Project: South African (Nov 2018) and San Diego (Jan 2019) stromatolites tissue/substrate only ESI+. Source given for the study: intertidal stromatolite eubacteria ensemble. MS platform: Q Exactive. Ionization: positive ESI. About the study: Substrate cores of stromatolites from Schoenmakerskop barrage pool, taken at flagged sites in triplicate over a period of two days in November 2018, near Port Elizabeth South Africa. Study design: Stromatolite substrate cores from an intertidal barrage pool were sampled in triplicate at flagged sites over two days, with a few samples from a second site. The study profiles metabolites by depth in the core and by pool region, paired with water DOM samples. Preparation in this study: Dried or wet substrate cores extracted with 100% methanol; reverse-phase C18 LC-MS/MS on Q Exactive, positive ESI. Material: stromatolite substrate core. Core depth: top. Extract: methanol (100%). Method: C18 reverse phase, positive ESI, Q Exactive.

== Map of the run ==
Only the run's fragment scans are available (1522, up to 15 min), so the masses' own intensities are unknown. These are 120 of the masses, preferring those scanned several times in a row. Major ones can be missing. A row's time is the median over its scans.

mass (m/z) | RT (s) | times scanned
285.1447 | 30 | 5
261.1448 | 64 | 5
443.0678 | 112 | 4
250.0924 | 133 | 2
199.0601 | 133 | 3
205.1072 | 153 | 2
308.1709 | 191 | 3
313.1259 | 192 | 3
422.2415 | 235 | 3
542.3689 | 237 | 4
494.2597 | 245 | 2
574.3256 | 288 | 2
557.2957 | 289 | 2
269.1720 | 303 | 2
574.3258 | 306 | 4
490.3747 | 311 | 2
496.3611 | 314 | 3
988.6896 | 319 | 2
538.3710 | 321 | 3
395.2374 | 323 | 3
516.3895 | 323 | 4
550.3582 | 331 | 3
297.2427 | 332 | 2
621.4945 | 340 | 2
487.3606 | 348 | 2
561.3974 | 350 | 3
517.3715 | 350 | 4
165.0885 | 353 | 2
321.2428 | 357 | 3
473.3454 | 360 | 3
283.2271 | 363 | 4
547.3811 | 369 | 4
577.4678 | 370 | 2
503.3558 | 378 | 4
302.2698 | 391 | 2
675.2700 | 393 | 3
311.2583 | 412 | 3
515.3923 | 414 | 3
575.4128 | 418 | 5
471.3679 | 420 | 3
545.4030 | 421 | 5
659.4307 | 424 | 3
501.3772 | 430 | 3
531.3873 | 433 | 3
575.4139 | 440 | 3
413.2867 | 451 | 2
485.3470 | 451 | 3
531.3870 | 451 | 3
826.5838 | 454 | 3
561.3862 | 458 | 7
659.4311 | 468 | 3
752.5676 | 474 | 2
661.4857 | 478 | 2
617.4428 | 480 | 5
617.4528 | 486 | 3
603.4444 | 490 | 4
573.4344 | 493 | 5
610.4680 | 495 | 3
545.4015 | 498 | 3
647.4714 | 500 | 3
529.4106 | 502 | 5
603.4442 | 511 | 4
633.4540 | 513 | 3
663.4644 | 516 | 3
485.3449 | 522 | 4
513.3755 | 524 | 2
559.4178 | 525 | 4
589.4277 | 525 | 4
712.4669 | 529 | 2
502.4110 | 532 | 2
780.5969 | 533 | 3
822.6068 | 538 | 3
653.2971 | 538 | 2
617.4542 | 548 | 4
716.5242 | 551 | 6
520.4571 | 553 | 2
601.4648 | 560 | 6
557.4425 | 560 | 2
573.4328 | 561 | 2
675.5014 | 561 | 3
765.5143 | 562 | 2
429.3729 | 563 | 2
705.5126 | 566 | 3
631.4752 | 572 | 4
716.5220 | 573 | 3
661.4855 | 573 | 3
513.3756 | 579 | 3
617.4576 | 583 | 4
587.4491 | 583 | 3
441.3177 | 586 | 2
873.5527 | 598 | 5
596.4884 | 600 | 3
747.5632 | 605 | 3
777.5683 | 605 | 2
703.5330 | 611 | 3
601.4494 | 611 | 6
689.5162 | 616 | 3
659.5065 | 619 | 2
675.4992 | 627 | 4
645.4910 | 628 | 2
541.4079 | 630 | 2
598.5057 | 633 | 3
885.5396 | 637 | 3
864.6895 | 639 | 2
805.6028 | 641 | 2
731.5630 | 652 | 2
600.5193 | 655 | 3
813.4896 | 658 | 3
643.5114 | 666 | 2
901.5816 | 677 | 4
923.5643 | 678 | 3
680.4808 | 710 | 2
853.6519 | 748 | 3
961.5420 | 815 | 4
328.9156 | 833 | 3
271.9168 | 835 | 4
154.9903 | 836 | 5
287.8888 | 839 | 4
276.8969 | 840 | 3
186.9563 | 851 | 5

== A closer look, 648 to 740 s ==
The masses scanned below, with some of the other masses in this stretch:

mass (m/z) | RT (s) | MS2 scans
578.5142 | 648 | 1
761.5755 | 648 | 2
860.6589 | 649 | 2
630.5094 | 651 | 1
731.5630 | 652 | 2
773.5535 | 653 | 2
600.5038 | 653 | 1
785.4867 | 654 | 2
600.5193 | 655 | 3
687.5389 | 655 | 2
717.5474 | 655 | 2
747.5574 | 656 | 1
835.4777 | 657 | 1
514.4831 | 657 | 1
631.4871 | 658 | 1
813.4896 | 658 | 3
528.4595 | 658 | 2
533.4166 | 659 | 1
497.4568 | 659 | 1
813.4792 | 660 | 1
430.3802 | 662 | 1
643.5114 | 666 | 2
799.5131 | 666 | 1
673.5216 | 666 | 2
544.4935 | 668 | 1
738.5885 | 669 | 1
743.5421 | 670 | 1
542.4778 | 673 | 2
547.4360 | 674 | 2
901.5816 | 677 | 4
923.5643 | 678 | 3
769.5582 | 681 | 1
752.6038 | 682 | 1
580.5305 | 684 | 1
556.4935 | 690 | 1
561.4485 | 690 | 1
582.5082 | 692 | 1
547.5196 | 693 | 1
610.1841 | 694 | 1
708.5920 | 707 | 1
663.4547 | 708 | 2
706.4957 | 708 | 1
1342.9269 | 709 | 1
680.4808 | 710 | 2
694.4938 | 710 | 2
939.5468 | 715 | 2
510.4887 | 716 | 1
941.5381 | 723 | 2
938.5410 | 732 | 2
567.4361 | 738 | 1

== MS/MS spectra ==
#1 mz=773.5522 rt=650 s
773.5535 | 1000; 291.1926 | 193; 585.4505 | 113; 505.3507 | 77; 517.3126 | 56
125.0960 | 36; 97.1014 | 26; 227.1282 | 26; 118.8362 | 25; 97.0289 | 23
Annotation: Low-mass fragments fit 97.1014 C7H13+, 97.0289 C5H5O2+.

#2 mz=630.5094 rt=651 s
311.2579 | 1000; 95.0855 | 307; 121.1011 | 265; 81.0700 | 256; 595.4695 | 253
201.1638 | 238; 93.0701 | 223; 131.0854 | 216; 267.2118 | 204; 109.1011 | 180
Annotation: diacylglycerol; DG 16:1_20:5; C39H64O5; [M+NH4]+. Chain lengths come from the fragments; sn-positions and double-bond positions are open.
Assigned peaks:
- 595.4695 C39H63O4+ (loss of H2O + NH3)
- 311.2579 C19H35O3+
- 267.2118 C20H27+
- 201.1638 C15H21+
- 131.0854 C10H11+
- 121.1011 C9H13+
- 109.1011 C8H13+
- 95.0855 C7H11+
- 93.0701 C7H9+
- 81.0700 C6H9+

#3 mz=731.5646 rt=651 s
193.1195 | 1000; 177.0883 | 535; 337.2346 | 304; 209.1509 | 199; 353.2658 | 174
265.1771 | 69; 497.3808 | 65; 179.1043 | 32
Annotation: Ranked ion formulas (unconfirmed): C39H80NaO10+ 0.20.

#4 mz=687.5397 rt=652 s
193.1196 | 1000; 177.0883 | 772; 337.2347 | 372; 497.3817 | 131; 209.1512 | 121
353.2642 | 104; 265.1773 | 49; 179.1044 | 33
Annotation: No confident match or formula.

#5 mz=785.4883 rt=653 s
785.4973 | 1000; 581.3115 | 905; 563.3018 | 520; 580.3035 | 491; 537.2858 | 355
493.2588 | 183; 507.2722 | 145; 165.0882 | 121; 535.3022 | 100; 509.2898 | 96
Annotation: No annotation.

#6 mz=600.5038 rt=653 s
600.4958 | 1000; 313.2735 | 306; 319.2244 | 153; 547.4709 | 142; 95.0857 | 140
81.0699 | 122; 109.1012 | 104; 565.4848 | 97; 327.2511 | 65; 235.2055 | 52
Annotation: Low-mass fragments fit 109.1012 C8H13+, 95.0857 C7H11+, 81.0699 C6H9+.

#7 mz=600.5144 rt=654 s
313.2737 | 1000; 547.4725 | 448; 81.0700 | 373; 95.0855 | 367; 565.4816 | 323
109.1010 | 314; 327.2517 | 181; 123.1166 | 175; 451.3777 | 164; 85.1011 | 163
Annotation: Low-mass fragments fit 123.1166 C9H15+, 109.1010 C8H13+, 95.0855 C7H11+, 85.1011 C6H13+, 81.0700 C6H9+.

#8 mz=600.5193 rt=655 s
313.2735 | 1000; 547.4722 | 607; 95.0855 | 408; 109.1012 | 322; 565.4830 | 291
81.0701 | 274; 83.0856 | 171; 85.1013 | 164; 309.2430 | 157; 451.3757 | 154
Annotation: Tentative composition C35H70NO6+.
Assigned peaks:
- 565.4830 C35H65O5+ (loss of H2O + NH3)
- 547.4722 C35H63O4+ (loss of 2 H2O + NH3)
- 313.2735 C19H37O3+
- 309.2430 C19H33O3+
- 109.1012 C8H13+
- 95.0855 C7H11+
- 85.1013 C6H13+
- 83.0856 C6H11+
- 81.0701 C6H9+

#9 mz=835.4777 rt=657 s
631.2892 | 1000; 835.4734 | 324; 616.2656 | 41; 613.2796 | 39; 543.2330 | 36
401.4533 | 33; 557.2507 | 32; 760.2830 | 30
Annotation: C51H64N4NaO5+; most likely C51H64N4O5 as [M+Na]+. No structure assigned. Estimated probability 0.74.
Chance of each structure for C51H64N4O5 [M+Na]+:
- CCc1c2c3[nH]c1cc1nc(cc4[nH]c(cc5nc(c3CC2=O)C(CCC(=O)OCC=C(C)CCC=C(C)CCC=C(C)C)C5C)c(C)c4C(C)O)C(C=O)=C1CC(C)C 0.27
- CCCC1=C(C=O)c2cc3[nH]c(c(C)c4nc(c5c6[nH]c(cc1n2)c(CC)c6C(=O)C5)C(CCC(=O)OCC=C(C)CCC=C(C)CCC=C(C)C)C4C)c(C)c3C(C)O 0.05
- other 0.68

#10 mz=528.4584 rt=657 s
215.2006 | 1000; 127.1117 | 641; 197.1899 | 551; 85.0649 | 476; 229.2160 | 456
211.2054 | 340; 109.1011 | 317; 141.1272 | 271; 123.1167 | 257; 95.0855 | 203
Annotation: Low-mass fragments fit 123.1167 C9H15+, 109.1011 C8H13+, 95.0855 C7H11+, 85.0649 C5H9O+.

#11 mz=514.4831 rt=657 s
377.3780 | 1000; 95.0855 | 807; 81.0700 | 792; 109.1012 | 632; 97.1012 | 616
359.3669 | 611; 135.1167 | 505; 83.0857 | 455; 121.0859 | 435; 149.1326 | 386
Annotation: Tentative composition C31H64NO4+. Estimated probability 0.81.
Assigned peaks:
- 149.1326 C11H17+
- 135.1167 C10H15+
- 121.0859 C5H13O3+
- 109.1012 C8H13+
- 97.1012 C7H13+
- 95.0855 C7H11+
- 83.0857 C6H11+
- 81.0700 C6H9+

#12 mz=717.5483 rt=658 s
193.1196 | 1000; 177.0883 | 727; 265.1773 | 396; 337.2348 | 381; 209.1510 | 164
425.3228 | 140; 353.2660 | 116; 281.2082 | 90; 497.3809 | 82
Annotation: Ranked ion formulas (unconfirmed): C38H78NaO10+ 0.21.

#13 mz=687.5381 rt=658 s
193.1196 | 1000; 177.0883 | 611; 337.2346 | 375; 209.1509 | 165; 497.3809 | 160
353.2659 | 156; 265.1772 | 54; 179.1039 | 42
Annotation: Ranked ion formulas (unconfirmed): C37H76NaO9+ 0.25.

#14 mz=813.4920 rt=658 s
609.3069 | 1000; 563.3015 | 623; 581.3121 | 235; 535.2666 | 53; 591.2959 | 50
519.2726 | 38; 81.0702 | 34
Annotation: Tentative composition C51H65N4O5+. Another ion of the same compound would help confirm this. Estimated probability 0.70.
Assigned peaks:
- 609.3069 C36H41N4O5+
- 591.2959 C36H39N4O4+
- 581.3121 C35H41N4O4+
- 563.3015 C35H39N4O3+

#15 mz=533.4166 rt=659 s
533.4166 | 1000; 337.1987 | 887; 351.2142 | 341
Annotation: Ranked ion formulas (unconfirmed): C28H57N2O7+ 0.19.

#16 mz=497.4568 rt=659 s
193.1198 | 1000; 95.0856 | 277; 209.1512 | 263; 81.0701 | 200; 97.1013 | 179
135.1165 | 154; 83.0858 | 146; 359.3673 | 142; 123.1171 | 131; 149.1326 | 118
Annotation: Tentative composition C31H61O4+. Another ion of the same compound would help confirm this.

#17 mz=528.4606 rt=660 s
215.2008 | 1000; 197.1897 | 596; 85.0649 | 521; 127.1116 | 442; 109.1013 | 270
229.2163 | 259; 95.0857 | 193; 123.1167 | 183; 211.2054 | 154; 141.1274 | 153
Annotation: Ranked ion formulas (unconfirmed): C31H62NO5+ 0.65. If C31H62NO5+: assigned ions: 229.2163 C14H29O2+, 215.2008 C13H27O2+, 211.2054 C14H27O+, 197.1897 C13H25O+, 141.1274 C9H17O+, 127.1116 C8H15O+, 123.1167 C9H15+, 109.1013 C8H13+, 95.0857 C7H11+, 85.0649 C5H9O+.

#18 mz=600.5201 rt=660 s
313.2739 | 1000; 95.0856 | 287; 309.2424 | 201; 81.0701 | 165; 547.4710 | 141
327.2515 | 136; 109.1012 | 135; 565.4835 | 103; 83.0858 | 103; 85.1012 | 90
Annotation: Tentative composition C35H70NO6+.
Assigned peaks:
- 565.4835 C35H65O5+ (loss of H2O + NH3)
- 547.4710 C35H63O4+ (loss of 2 H2O + NH3)
- 327.2515 C19H35O4+
- 313.2739 C19H37O3+
- 309.2424 C19H33O3+
- 109.1012 C8H13+
- 95.0856 C7H11+
- 85.1012 C6H13+
- 83.0858 C6H11+
- 81.0701 C6H9+

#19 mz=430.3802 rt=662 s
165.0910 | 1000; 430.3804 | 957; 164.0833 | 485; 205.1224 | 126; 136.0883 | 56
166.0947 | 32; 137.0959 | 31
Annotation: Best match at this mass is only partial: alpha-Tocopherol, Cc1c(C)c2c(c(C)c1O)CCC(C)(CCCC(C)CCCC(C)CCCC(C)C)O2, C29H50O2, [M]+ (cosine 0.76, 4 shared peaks). Ranked ion formulas (unconfirmed): C25H53NO2P+ 0.08.

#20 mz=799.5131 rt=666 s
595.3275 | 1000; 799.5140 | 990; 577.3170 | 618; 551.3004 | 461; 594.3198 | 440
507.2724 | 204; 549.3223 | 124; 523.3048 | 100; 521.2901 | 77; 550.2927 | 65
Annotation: Tentative composition C51H67N4O4+. Estimated probability 0.66. Class: Tetrapyrroles and derivatives.
Assigned peaks:
- 799.5140 C51H67N4O4+ precursor
- 595.3275 C36H43N4O4+
- 594.3198 C36H42N4O4+•
- 577.3170 C36H41N4O3+
- 551.3004 C34H39N4O3+
- 550.2927 C36H40NO4+
- 549.3223 C35H41N4O2+
- 523.3048 C33H39N4O2+
- 521.2901 C33H37N4O2+
Chance of each structure for C51H66N4O4 [M+H]+:
- CCCC1=C(C)C2=NC1=CC1=C(CC)C3=C(O)CC(=C4NC(=C(C)C5=NC(=C2)C(C(C)O)=C5C)C(C)C4CCC(=O)OCC=C(C)CCC=C(C)CCC=C(C)C)C3=N1 0.33
- CCC1=C2C=C3N=C(C=C4N=C(C=C5NC(=C6CC(O)=C1C6=N2)C(CCC(=O)OCC=C(C)CCC=C(C)CCC=C(C)C)C5C)C(C)=C4C(C)O)C(C)=C3CC(C)C 0.17
- CC(C)=CCCC(C)=CCCC(C)=CCOC(=O)CCC1C2=C3CC(O)=C4C3=NC(=C4C)C=C3N=C(C=C4N=C(C(C)=C4C(C)O)C(C)=C(N2)C1C)C(C)=C3CC(C)C 0.10
- other 0.40

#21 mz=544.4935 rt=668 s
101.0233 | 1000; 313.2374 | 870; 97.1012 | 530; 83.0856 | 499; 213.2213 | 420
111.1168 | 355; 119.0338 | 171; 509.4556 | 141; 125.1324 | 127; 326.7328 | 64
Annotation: Tentative composition C32H66NO5+. Estimated probability 0.86.
Assigned peaks:
- 509.4556 C32H61O4+ (loss of H2O + NH3)
- 213.2213 C14H29O+
- 125.1324 C9H17+
- 119.0338 C4H7O4+
- 111.1168 C8H15+
- 101.0233 C4H5O3+
- 97.1012 C7H13+
- 83.0856 C6H11+

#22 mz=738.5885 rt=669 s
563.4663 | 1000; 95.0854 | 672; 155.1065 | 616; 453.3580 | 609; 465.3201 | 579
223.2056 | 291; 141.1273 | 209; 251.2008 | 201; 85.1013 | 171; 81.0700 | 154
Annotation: Ranked ion formulas (unconfirmed): C43H80NO8+ 0.86. The first would be C43H79NO8 as [M+H]+. If C43H80NO8+: assigned product ions: 563.4663 C35H63O5+, 465.3201 C27H45O6+, 453.3580 C27H49O5+, 251.2008 C16H27O2+, 223.2056 C15H27O+, 155.1065 C9H15O2+, 141.1273 C9H17O+, 95.0854 C7H11+, 85.1013 C6H13+, 81.0700 C6H9+.

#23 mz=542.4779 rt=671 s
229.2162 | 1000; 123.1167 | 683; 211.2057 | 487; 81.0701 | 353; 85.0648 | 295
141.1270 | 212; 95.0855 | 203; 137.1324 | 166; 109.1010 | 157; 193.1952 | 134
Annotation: C32H64NO5+; most likely C32H60O5 as [M+NH4]+. No structure assigned. Estimated probability 0.94.
Assigned peaks:
- 229.2162 C14H29O2+
- 211.2057 C14H27O+
- 193.1952 C14H25+
- 141.1270 C9H17O+
- 137.1324 C10H17+
- 123.1167 C9H15+
- 109.1010 C8H13+
- 95.0855 C7H11+
- 85.0648 C5H9O+
- 81.0701 C6H9+

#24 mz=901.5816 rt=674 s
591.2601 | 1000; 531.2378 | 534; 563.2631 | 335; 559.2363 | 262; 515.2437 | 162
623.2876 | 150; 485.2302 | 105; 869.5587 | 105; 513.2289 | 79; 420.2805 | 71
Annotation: C56H77N4O6+; most likely C56H76N4O6 as [M+H]+. No structure assigned. Estimated probability 0.90. Class: Tetrapyrroles and derivatives.
Assigned peaks:
- 869.5587 C55H73N4O5+ (loss of CH4O)
- 623.2876 C36H39N4O6+
- 591.2601 C35H35N4O5+
- 563.2631 C34H35N4O4+
- 559.2363 C34H31N4O4+
- 531.2378 C33H31N4O3+

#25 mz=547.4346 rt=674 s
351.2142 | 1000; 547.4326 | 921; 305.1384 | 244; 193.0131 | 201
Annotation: C32H60NaO5+; most likely C32H60O5 as [M+Na]+. No structure assigned. Another ion of the same compound would help confirm this. Estimated probability 0.87.
Assigned peaks:
- 547.4326 C32H60NaO5+ precursor
- 351.2142 C18H32NaO5+ (loss of C14H28)

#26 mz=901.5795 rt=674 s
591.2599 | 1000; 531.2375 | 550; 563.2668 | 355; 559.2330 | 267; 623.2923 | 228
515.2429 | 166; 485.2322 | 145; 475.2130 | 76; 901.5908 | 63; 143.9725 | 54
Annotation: C56H77N4O6+; most likely C56H76N4O6 as [M+H]+. No structure assigned. Estimated probability 0.93.
Assigned peaks:
- 901.5908 C56H77N4O6+ precursor
- 591.2599 C35H35N4O5+
- 563.2668 C34H35N4O4+
- 559.2330 C34H31N4O4+
- 531.2375 C33H31N4O3+

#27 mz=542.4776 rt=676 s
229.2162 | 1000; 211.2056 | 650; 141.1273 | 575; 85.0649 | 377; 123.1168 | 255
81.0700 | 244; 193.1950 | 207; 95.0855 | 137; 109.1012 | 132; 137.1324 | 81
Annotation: C32H64NO5+; most likely C32H60O5 as [M+NH4]+. No structure assigned. Estimated probability 0.94.
Assigned peaks:
- 229.2162 C14H29O2+
- 211.2056 C14H27O+
- 193.1950 C14H25+
- 141.1273 C9H17O+
- 137.1324 C10H17+
- 123.1168 C9H15+
- 109.1012 C8H13+
- 95.0855 C7H11+
- 85.0649 C5H9O+
- 81.0700 C6H9+

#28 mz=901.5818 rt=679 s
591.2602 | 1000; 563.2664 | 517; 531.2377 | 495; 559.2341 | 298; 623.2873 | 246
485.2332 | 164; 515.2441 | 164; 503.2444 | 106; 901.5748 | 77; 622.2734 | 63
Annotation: C56H77N4O6+; most likely C56H76N4O6 as [M+H]+. No structure assigned. Estimated probability 0.93. Class: Tetrapyrroles and derivatives.
Assigned peaks:
- 901.5748 C56H77N4O6+ precursor
- 623.2873 C36H39N4O6+
- 591.2602 C35H35N4O5+
- 563.2664 C34H35N4O4+
- 559.2341 C34H31N4O4+
- 531.2377 C33H31N4O3+

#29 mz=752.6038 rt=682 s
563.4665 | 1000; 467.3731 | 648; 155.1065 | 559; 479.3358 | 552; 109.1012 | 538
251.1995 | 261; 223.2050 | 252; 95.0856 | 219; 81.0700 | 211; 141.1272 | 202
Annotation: Ranked ion formulas (unconfirmed): C44H82NO8+ 0.86. The first would be C44H81NO8 as [M+H]+. If C44H82NO8+: fragment formulas: 563.4665 C35H63O5+, 479.3358 C28H47O6+, 467.3731 C28H51O5+, 251.1995 C16H27O2+, 223.2050 C15H27O+, 155.1065 C9H15O2+, 141.1272 C9H17O+, 109.1012 C8H13+, 95.0856 C7H11+, 81.0700 C6H9+.

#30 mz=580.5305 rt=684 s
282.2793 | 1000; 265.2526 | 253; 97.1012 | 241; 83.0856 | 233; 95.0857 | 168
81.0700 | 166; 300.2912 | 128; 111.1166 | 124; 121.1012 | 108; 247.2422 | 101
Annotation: The ion is best explained as C36H70NO4+.
Assigned peaks:
- 300.2912 C18H38NO2+
- 282.2793 C18H36NO+
- 265.2526 C18H33O+
- 247.2422 C18H31+
- 121.1012 C9H13+
- 111.1166 C8H15+
- 97.1012 C7H13+
- 95.0857 C7H11+
- 83.0856 C6H11+
- 81.0700 C6H9+

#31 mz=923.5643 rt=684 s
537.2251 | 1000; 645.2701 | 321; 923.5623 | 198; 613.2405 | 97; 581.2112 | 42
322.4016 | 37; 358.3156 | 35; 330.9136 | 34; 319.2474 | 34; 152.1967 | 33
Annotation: Elutes with scan 24, and together they fit one molecule, C56H76N4O6, as [M+H]+ there and [M+Na]+ here. That would make the ion C56H76N4NaO6+.
Assigned peaks:
- 923.5623 C56H76N4NaO6+ precursor
- 613.2405 C35H34N4NaO5+

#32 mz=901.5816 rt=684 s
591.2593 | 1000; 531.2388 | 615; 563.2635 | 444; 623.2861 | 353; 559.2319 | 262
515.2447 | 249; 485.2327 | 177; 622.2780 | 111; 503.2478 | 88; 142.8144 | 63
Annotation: C56H77N4O6+; most likely C56H76N4O6 as [M+H]+. No structure assigned. Estimated probability 0.93. Class: Tetrapyrroles and derivatives.
Assigned peaks:
- 623.2861 C36H39N4O6+
- 622.2780 C36H38N4O6+•
- 591.2593 C35H35N4O5+
- 563.2635 C34H35N4O4+
- 559.2319 C34H31N4O4+
- 531.2388 C33H31N4O3+

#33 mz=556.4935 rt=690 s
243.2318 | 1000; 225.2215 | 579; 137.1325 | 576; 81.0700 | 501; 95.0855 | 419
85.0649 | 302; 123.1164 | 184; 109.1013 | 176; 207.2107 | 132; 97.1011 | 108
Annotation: Tentative composition C33H66NO5+.
Assigned peaks:
- 243.2318 C15H31O2+
- 225.2215 C15H29O+
- 207.2107 C15H27+
- 137.1325 C10H17+
- 123.1164 C9H15+
- 109.1013 C8H13+
- 97.1011 C7H13+
- 95.0855 C7H11+
- 85.0649 C5H9O+
- 81.0700 C6H9+

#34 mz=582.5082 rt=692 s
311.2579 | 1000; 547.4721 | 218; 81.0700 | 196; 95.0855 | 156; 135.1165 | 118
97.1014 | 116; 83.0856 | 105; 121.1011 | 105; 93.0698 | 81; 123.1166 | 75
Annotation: DG 16:1_16:1, C35H64O5, [M+NH4]+; diacylglycerol by its class-specific fragments. Double-bond positions are not determined.
Assigned peaks:
- 547.4721 C35H63O4+ (loss of H2O + NH3)
- 311.2579 C19H35O3+
- 135.1165 C10H15+
- 123.1166 C9H15+
- 121.1011 C9H13+
- 97.1014 C7H13+
- 95.0855 C7H11+
- 93.0698 C7H9+
- 83.0856 C6H11+
- 81.0700 C6H9+

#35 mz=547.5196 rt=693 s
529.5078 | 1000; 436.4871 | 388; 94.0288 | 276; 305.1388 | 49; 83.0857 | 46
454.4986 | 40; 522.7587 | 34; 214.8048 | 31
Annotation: Tentative composition C35H67N2O2+. Estimated probability 0.83.
Assigned peaks:
- 529.5078 C35H65N2O+ (loss of H2O)
- 436.4871 C30H62N+ (loss of C5H5NO2)
- 94.0288 C5H4NO+
- 83.0857 C6H11+

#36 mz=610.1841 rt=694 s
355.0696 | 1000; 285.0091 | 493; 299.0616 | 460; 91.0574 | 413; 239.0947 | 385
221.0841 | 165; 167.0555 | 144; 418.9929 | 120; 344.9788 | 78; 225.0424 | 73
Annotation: Reads as siloxane background ion. Estimated probability 0.95.

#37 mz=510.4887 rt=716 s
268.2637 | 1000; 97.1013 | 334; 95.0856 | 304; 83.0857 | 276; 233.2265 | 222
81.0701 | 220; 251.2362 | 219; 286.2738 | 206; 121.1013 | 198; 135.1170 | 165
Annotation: The ion is C32H64NO3+. Estimated probability 0.99.
Assigned peaks:
- 286.2738 C17H36NO2+
- 268.2637 C17H34NO+
- 251.2362 C17H31O+
- 233.2265 C17H29+
- 135.1170 C10H15+
- 121.1013 C9H13+
- 97.1013 C7H13+
- 95.0856 C7H11+
- 83.0857 C6H11+
- 81.0701 C6H9+

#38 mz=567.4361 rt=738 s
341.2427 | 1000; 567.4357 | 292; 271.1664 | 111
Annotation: Ranked ion formulas (unconfirmed): C32H59N2O6+ 0.41.

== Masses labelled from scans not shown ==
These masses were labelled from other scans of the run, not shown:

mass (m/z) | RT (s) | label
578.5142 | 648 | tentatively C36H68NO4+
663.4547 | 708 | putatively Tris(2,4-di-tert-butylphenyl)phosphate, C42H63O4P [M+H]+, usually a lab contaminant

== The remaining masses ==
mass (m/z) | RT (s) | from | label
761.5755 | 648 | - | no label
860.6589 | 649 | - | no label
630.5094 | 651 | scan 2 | DG 16:1_20:5, C39H64O5 [M+NH4]+
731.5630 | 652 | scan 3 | no label
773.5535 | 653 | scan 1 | no label
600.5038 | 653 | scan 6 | no label
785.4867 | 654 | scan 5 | no label
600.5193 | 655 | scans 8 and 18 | tentatively C35H70NO6+
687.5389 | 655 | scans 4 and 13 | no label
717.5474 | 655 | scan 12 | no label
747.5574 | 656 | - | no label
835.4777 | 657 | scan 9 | probably C51H64N4O5 [M+Na]+
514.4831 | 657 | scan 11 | tentatively C31H64NO4+
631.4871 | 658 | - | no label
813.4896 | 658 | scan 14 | tentatively C51H65N4O5+
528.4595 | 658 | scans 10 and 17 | no label
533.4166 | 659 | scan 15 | no label
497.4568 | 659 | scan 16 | tentatively C31H61O4+
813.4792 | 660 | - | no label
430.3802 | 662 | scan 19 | no label
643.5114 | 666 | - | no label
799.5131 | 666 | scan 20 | tentatively C51H67N4O4+
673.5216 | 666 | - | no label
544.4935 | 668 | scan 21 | tentatively C32H66NO5+
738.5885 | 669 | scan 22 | no label
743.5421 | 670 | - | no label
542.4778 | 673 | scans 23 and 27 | probably C32H60O5 [M+NH4]+
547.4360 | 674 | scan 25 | probably C32H60O5 [M+Na]+
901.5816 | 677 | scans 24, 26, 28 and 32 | probably C56H76N4O6 [M+H]+
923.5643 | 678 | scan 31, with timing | probably [M+Na]+ of the molecule that gives 901.5816 (C56H76N4O6)
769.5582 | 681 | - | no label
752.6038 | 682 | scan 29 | no label
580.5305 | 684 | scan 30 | C36H70NO4+
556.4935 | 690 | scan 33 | tentatively C33H66NO5+
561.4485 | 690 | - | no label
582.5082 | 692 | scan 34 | DG 16:1_16:1, C35H64O5 [M+NH4]+
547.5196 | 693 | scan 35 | tentatively C35H67N2O2+
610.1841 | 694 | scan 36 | probably a siloxane background ion
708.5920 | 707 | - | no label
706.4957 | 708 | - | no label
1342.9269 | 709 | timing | probably [2M+NH4]+ of the molecule that gives 663.4547 (putatively Tris(2,4-di-tert-butylphenyl)phosphate), usually a lab contaminant
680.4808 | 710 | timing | probably [M+NH4]+ of the molecule that gives 663.4547 (putatively Tris(2,4-di-tert-butylphenyl)phosphate), usually a lab contaminant
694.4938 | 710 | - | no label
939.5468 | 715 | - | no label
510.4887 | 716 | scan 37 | C32H64NO3+
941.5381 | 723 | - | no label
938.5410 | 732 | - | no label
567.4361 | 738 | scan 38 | no label

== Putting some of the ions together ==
- At 677 s, 2 masses probably come from one molecule, C56H76N4O6: 901.5816 [M+H]+ and 923.5643 [M+Na]+.
- At 708 s, 3 masses probably come from one molecule, putatively Tris(2,4-di-tert-butylphenyl)phosphate (C42H63O4P), usually a lab contaminant: 663.4547 [M+H]+, 680.4808 [M+NH4]+ and 1342.9269 [2M+NH4]+.